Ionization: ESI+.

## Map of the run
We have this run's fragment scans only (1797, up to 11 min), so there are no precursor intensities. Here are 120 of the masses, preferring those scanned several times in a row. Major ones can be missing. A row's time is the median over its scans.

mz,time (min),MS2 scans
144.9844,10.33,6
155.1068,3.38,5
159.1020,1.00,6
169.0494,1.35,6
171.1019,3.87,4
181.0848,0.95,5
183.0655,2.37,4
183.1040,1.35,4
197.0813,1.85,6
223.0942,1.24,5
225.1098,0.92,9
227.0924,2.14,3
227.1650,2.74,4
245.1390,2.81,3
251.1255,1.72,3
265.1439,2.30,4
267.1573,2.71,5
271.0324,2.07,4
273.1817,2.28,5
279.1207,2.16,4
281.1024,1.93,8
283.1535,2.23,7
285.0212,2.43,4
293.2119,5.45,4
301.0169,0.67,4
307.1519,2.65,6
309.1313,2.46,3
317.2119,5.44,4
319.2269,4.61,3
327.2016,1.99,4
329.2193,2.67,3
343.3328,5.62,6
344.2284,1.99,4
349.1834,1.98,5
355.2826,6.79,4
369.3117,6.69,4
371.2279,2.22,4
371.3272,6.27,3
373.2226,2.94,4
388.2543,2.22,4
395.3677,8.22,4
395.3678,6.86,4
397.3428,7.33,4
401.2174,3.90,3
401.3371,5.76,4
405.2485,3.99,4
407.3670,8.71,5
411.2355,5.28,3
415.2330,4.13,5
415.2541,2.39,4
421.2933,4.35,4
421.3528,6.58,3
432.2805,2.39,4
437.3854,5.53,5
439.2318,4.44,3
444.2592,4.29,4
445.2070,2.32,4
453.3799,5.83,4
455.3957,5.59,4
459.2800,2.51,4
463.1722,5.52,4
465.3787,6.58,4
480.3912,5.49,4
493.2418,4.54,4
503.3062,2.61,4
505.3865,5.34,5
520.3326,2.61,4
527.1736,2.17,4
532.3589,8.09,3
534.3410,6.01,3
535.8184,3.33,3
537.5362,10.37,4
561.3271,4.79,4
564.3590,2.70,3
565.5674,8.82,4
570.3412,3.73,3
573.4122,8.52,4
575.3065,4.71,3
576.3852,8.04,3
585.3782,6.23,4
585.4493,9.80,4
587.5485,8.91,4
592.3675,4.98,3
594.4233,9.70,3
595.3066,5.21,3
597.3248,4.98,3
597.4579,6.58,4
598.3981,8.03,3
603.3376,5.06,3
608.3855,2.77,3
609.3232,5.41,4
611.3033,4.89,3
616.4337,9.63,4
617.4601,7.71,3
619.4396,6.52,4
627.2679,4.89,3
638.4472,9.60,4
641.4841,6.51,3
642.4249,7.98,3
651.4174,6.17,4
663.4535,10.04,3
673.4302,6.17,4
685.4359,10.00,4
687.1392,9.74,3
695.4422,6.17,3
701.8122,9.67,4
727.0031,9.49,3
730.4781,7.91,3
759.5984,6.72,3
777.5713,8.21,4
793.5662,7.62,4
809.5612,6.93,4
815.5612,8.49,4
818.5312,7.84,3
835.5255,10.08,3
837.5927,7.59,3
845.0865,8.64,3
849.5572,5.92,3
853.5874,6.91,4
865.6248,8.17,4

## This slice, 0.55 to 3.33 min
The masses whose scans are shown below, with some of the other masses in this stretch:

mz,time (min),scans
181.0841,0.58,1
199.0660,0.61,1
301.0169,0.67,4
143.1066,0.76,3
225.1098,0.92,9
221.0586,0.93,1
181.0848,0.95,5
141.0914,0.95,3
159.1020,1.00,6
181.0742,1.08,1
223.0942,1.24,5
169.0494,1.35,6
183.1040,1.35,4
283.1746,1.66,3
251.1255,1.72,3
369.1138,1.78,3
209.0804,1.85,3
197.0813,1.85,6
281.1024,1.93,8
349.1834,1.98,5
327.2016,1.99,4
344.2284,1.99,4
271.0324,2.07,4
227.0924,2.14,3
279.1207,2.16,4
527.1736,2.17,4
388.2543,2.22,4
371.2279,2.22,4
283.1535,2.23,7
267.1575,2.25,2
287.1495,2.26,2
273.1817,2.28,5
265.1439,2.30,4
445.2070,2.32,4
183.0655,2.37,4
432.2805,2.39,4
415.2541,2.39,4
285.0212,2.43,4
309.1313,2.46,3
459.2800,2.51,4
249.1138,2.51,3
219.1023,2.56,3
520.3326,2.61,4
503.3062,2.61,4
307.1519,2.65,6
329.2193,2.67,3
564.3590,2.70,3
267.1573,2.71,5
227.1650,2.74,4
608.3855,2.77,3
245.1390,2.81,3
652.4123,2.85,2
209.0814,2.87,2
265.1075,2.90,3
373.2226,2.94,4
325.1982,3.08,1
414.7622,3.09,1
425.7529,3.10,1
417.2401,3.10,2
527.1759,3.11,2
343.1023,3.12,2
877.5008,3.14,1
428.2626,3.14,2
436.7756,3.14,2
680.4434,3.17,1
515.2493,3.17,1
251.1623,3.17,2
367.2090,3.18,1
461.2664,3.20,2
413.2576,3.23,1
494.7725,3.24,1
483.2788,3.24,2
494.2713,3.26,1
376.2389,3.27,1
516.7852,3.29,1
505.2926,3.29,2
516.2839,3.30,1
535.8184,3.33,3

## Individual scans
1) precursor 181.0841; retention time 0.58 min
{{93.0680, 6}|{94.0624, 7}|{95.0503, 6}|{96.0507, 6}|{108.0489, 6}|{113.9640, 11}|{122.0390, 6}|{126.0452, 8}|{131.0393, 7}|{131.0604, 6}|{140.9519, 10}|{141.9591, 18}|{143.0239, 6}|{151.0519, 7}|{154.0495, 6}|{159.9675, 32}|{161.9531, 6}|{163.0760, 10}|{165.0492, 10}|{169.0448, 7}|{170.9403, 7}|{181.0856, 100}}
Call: Formula: undetermined. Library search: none.

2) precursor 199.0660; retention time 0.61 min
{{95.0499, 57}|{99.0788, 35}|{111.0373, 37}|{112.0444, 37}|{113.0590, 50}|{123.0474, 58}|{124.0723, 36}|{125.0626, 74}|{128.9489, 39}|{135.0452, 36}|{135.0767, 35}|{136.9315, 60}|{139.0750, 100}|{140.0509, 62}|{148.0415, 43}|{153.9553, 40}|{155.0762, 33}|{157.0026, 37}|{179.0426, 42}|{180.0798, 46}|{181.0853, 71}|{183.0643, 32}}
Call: Neutral losses: CO2 to 155.0762. Formula: undetermined. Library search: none.

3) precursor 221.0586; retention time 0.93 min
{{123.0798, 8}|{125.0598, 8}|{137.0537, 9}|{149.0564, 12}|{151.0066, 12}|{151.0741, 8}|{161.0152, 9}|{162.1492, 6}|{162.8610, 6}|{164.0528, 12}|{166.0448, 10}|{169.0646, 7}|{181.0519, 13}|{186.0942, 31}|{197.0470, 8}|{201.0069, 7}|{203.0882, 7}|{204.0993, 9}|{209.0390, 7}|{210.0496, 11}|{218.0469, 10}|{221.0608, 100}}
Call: Low-mass fragments fit 125.0598 C7H9O2+. Formula: undetermined. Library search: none.

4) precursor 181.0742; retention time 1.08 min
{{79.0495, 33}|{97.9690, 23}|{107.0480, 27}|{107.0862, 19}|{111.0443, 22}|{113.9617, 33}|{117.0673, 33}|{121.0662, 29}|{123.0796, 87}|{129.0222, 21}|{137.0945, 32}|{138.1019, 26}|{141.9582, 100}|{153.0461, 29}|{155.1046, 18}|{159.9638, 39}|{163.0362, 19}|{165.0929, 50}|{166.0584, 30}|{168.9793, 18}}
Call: Low-mass fragments fit 111.0443 C6H7O2+. Formula: undetermined. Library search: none.

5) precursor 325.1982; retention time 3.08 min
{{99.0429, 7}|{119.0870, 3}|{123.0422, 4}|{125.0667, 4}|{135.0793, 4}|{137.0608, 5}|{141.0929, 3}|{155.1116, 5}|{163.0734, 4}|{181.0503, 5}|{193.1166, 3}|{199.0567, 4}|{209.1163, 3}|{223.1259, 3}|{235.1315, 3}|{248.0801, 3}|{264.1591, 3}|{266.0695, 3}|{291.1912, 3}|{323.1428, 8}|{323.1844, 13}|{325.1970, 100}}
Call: Formula: undetermined. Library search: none.

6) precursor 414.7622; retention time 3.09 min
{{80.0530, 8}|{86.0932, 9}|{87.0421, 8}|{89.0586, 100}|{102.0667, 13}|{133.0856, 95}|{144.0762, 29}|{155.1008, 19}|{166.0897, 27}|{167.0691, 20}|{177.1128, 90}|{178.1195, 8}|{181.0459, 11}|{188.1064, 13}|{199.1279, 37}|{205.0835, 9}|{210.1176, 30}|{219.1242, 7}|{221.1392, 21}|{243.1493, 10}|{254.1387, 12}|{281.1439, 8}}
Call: Low-mass fragments fit 144.0762 C5H10N3O2+, 133.0856 C6H13O3+. Possible markers: 133.0856 (polyethylene glycol unit). Formula: undetermined. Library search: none.

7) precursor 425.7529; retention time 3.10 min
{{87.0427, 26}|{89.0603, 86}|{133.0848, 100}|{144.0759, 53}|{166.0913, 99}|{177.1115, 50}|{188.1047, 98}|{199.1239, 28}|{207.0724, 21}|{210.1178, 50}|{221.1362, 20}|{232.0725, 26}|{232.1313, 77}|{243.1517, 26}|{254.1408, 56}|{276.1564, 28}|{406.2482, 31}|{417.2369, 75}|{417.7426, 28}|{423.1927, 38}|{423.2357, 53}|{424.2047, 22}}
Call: Low-mass fragments fit 144.0759 C5H10N3O2+, 89.0603 C4H9O2+. Possible markers: 89.0603 (polyethylene glycol unit). Formula: undetermined. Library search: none.

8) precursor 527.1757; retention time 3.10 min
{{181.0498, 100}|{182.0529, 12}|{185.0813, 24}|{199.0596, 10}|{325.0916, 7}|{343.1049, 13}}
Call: [M+H]+ of C24H30O13; a weak lead is COc1cc(C(=O)OCC2OC(Oc3cc(OC)c(OC)c(OC)c3)C(O)C(O)C2O)cc(OC)c1O or something close to it. Likely class: Tannins.
Possible structures for C24H30O13 [M+H]+ (probability):
  COc1cc(C(=O)OCC2OC(Oc3cc(OC)c(OC)c(OC)c3)C(O)C(O)C2O)cc(OC)c1O 12%
  COc1cc(OC)c(OC2OC(COC(=O)c3cc(OC)c(O)c(OC)c3)C(O)C(O)C2O)c(OC)c1 (in silico) 4%
  not listed 84%
Annotated peaks:
  181.0498 = C9H9O4+
  185.0813 = C9H13O4+
  199.0596 = C9H11O5+
  325.0916 = C15H17O8+

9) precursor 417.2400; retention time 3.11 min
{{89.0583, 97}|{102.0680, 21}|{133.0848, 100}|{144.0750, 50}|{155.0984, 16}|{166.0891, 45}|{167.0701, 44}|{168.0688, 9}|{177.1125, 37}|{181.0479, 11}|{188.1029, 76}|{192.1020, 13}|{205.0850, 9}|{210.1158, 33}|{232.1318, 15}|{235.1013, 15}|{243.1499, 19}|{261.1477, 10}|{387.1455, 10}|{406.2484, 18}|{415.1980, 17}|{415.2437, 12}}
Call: Formula: undetermined. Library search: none.

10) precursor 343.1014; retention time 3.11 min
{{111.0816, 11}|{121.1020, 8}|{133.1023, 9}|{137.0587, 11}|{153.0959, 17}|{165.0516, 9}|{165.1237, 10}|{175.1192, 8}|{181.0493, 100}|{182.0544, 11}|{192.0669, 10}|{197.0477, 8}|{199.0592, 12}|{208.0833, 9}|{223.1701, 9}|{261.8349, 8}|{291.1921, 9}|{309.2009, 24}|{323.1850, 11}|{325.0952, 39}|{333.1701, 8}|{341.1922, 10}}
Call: Ion formula probably C15H19O9+.

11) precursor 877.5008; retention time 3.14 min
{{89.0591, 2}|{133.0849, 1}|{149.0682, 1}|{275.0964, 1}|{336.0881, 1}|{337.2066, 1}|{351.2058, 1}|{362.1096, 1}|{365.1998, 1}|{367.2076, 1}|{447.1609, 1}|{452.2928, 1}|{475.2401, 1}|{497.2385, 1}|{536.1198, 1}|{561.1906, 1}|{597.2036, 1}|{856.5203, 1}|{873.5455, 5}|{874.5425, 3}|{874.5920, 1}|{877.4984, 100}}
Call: Ion formula probably C38H78NaO20+. This ion alone may not settle the call.

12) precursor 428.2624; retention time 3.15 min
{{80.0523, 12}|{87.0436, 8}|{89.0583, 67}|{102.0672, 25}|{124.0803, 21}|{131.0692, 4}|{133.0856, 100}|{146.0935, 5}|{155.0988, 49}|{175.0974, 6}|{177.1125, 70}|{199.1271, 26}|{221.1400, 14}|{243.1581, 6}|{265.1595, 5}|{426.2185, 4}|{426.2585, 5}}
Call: Ion formula probably C22H38NO7+. A better scan would help confirm this.
Annotated peaks:
  87.0436 = C4H7O2+
  131.0692 = C6H11O3+
  133.0856 = C6H13O3+
  221.1400 = C13H19NO2+•
  243.1581 = C13H23O4+

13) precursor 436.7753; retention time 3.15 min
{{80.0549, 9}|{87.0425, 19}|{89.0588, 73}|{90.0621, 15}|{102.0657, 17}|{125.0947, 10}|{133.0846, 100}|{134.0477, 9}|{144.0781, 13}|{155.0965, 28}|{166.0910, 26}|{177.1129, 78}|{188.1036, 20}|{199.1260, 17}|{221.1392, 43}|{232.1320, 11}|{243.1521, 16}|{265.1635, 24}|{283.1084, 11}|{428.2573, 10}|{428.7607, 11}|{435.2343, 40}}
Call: Low-mass fragments fit 102.0657 C3H8N3O+, 89.0588 C4H9O2+. Possible markers: 89.0588 (polyethylene glycol unit). Formula: undetermined. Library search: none.

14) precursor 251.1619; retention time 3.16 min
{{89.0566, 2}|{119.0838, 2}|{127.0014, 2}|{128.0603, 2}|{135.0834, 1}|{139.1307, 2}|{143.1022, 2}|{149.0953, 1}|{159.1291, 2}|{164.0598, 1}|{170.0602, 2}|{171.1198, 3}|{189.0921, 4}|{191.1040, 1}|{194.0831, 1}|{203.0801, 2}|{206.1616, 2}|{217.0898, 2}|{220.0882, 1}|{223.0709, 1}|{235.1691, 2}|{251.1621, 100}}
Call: Ion formula probably C13H24NaO3+. A better scan would help confirm this.

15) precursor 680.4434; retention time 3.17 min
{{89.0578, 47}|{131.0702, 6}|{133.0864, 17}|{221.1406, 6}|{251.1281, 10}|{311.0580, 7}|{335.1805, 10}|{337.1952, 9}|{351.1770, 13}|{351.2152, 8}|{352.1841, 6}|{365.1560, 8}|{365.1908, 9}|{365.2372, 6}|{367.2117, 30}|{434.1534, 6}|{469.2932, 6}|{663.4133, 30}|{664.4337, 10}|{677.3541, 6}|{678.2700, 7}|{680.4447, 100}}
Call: Low-mass fragments fit 133.0864 C6H13O3+, 131.0702 C6H11O3+. Possible markers: 133.0864 (polyethylene glycol unit). Formula: undetermined. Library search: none.

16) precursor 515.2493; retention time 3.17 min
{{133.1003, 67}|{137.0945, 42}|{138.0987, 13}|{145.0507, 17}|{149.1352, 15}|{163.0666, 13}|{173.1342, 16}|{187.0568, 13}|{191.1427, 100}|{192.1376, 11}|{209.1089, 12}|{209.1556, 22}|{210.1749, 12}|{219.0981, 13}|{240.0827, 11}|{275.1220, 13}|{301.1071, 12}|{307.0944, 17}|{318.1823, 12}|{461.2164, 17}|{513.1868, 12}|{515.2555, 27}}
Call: Ion formula C25H39O11+; adduct and structure open. A better scan would help confirm this.

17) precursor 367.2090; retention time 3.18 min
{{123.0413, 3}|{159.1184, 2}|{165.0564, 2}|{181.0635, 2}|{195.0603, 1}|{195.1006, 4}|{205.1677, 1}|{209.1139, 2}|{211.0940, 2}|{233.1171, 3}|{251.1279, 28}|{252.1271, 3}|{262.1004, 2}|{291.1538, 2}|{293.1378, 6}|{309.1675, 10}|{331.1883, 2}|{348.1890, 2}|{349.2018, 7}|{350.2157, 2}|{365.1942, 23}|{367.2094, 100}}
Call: Ion formula C18H32NaO6+; adduct and structure open. A better scan would help confirm this.

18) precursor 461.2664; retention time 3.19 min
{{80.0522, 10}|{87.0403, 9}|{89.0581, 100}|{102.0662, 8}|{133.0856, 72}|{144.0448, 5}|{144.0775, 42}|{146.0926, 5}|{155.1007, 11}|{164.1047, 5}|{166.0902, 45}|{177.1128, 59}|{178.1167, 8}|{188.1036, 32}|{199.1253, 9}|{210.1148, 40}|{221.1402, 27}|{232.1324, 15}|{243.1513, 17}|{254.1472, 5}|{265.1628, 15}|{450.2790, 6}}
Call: Low-mass fragments fit 133.0856 C6H13O3+, 102.0662 C3H8N3O+. Possible markers: 133.0856 (polyethylene glycol unit). Formula: undetermined. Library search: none.

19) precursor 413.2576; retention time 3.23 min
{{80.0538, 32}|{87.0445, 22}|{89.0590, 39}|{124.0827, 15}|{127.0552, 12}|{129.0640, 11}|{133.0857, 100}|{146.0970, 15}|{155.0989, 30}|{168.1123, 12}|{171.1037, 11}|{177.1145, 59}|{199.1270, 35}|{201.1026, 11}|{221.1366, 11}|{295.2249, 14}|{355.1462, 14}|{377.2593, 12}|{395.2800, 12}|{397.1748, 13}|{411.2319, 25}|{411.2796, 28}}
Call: Low-mass fragments fit 168.1123 C8H14N3O+, 133.0857 C6H13O3+, 89.0590 C4H9O2+, 87.0445 C4H7O2+. Possible markers: 133.0857 (polyethylene glycol unit), 89.0590 (polyethylene glycol unit). Formula: undetermined. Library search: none.

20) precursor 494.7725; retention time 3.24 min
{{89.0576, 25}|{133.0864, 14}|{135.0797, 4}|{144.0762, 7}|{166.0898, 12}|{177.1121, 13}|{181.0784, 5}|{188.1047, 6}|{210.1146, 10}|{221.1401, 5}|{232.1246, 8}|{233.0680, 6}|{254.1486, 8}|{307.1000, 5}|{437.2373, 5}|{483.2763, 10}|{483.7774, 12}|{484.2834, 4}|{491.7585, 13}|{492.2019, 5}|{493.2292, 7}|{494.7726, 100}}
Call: Low-mass fragments fit 144.0762 C5H10N3O2+, 133.0864 C6H13O3+. Possible markers: 133.0864 (polyethylene glycol unit). Formula: undetermined. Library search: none.

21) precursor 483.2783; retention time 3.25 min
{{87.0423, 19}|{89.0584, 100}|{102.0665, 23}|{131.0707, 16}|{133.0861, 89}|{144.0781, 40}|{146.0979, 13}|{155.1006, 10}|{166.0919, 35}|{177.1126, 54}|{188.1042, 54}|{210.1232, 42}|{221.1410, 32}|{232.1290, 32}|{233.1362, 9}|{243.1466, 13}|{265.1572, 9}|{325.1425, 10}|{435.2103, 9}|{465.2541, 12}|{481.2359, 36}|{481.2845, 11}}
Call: Low-mass fragments fit 133.0861 C6H13O3+, 131.0707 C6H11O3+. Possible markers: 133.0861 (polyethylene glycol unit). Formula: undetermined. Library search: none.

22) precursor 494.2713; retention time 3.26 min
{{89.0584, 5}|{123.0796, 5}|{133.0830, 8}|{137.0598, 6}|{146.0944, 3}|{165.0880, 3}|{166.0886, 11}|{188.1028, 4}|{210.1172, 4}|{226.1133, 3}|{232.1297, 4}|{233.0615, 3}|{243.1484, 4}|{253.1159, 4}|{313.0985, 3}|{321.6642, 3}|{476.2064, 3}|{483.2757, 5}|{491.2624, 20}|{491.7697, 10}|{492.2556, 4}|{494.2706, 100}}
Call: Ion formula probably C24H41NNaO8+. This ion alone may not settle the call.

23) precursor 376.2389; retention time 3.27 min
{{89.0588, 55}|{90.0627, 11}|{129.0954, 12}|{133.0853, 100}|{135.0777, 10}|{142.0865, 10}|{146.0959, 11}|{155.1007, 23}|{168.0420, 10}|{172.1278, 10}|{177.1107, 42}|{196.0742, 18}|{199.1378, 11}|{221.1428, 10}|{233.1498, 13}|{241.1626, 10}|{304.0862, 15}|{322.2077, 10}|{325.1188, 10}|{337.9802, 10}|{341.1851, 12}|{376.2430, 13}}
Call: Low-mass fragments fit 146.0959 C10H12N+, 142.0865 C7H12NO2+. Formula: undetermined. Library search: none.

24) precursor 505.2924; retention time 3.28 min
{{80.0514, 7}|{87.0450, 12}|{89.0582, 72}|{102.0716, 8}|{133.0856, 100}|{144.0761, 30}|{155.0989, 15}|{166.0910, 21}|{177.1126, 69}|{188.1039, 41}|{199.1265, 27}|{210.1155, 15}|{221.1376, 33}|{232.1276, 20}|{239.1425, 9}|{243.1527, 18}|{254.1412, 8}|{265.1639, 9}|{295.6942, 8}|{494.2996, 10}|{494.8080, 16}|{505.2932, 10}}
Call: Low-mass fragments fit 144.0761 C5H10N3O2+, 133.0856 C6H13O3+. Possible markers: 133.0856 (polyethylene glycol unit). Formula: undetermined. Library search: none.

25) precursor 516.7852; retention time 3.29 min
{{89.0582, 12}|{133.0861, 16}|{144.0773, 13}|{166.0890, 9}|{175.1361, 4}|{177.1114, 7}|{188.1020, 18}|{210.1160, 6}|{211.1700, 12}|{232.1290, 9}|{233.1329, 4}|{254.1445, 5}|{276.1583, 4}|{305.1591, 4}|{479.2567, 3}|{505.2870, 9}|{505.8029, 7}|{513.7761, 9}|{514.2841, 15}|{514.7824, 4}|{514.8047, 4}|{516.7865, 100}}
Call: Low-mass fragments fit 133.0861 C6H13O3+. Possible markers: 133.0861 (polyethylene glycol unit). Formula: undetermined. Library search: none.

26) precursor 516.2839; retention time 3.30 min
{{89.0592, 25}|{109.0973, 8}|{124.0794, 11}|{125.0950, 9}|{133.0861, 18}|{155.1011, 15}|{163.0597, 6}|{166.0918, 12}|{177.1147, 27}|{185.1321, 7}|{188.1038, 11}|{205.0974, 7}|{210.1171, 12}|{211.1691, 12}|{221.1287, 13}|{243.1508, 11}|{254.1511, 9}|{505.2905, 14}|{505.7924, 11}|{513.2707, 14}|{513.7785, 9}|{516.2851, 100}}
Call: Ion formula probably C22H46NO10S+. A better scan would help confirm this.

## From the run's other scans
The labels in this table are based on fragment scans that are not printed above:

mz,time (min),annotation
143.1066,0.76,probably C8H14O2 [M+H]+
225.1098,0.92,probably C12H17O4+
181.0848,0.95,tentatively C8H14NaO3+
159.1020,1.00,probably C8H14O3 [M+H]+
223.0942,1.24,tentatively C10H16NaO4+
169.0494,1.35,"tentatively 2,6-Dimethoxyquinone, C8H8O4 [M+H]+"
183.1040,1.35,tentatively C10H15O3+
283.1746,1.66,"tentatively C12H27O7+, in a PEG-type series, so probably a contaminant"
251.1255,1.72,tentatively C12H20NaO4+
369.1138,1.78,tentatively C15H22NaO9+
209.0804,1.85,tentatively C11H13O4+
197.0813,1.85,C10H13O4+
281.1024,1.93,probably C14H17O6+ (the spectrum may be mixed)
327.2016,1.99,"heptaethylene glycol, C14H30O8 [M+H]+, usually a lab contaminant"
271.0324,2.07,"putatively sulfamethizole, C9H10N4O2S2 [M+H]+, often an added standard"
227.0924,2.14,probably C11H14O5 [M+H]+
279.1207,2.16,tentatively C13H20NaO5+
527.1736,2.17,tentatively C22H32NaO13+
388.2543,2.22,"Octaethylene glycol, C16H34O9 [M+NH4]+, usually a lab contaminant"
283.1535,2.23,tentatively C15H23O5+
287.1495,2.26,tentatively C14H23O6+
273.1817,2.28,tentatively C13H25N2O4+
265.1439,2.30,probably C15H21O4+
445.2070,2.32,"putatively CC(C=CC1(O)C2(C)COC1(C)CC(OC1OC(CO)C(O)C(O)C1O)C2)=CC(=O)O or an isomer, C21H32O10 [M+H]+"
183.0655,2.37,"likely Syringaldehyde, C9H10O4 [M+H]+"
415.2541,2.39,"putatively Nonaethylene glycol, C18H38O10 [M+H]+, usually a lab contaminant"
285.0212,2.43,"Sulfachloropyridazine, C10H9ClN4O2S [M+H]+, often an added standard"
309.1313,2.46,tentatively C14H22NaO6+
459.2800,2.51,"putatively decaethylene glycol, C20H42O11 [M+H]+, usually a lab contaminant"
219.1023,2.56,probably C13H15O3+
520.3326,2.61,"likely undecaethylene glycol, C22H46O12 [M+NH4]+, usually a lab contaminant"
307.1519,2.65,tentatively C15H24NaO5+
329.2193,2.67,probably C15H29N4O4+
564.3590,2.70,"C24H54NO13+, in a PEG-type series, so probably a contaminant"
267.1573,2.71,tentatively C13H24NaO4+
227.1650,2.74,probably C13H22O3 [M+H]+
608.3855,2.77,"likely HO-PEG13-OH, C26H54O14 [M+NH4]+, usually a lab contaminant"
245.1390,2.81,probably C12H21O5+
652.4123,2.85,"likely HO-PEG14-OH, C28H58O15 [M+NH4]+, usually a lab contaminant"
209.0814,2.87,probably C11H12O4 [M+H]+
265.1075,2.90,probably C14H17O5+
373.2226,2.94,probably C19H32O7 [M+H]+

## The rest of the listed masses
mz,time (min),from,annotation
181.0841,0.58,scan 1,unknown
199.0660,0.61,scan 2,unknown
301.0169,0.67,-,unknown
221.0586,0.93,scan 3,unknown
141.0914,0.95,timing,probably [M+H-H2O]+ of the molecule that gives 159.1020 (C8H14O3)
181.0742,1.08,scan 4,unknown
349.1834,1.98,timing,"probably [M+Na]+ of the molecule that gives 327.2016 (heptaethylene glycol), usually a lab contaminant"
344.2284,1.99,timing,"probably [M+NH4]+ of the molecule that gives 327.2016 (heptaethylene glycol), usually a lab contaminant"
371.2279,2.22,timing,"probably [M+H]+ of the molecule that gives 388.2543 (Octaethylene glycol), usually a lab contaminant"
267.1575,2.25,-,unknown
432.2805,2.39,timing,"probably [M+NH4]+ of the molecule that gives 415.2541 (putatively Nonaethylene glycol), usually a lab contaminant"
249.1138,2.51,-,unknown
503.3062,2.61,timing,"probably [M+H]+ of the molecule that gives 520.3326 (likely undecaethylene glycol), usually a lab contaminant"
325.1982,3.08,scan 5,unknown
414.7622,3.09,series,"probably an ethoxylated polymer, one of a series 44.026 Da apart in neutral mass"
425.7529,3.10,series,"probably an ethoxylated polymer, one of a series 44.026 Da apart in neutral mass"
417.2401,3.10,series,"probably an ethoxylated polymer, one of a series 44.026 Da apart in neutral mass"
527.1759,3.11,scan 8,"tentatively COc1cc(C(=O)OCC2OC(Oc3cc(OC)c(OC)c(OC)c3)C(O)C(O)C2O)cc(OC)c1O or an isomer, C24H30O13 [M+H]+"
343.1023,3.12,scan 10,tentatively C15H19O9+
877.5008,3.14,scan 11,tentatively C38H78NaO20+
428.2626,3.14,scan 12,"tentatively C22H38NO7+, in a PEG-type series, so probably a contaminant"
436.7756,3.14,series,"probably an ethoxylated polymer, one of a series 44.026 Da apart in neutral mass"
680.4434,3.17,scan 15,unknown
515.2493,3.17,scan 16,probably C25H39O11+
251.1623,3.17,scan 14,tentatively C13H24NaO3+
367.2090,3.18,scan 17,probably C18H32NaO6+
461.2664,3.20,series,"probably an ethoxylated polymer, one of a series 44.026 Da apart in neutral mass"
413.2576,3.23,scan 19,unknown
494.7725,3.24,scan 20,unknown
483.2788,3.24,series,"probably an ethoxylated polymer, one of a series 44.026 Da apart in neutral mass"
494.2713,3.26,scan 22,tentatively C24H41NNaO8+
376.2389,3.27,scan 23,unknown
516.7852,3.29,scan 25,unknown
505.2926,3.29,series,"probably an ethoxylated polymer, one of a series 44.026 Da apart in neutral mass"
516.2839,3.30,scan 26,tentatively C22H46NO10S+
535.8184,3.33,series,"probably an ethoxylated polymer, one of a series 44.026 Da apart in neutral mass"

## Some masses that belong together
- At 1.00 min, 2 masses probably come from one molecule, C8H14O3: 159.1020 [M+H]+ and 141.0914 [M+H-H2O]+.
- At 1.99 min, 3 masses probably come from one molecule, heptaethylene glycol (C14H30O8), usually a lab contaminant: 327.2016 [M+H]+, 349.1834 [M+Na]+ and 344.2284 [M+NH4]+.
- At 2.22 min, 2 masses probably come from one molecule, Octaethylene glycol (C16H34O9), usually a lab contaminant: 388.2543 [M+NH4]+ and 371.2279 [M+H]+.
- At 2.39 min, 2 masses probably come from one molecule, putatively Nonaethylene glycol (C18H38O10), usually a lab contaminant: 415.2541 [M+H]+ and 432.2805 [M+NH4]+.
- At 2.61 min, 2 masses probably come from one molecule, likely undecaethylene glycol (C22H46O12), usually a lab contaminant: 520.3326 [M+NH4]+ and 503.3062 [M+H]+.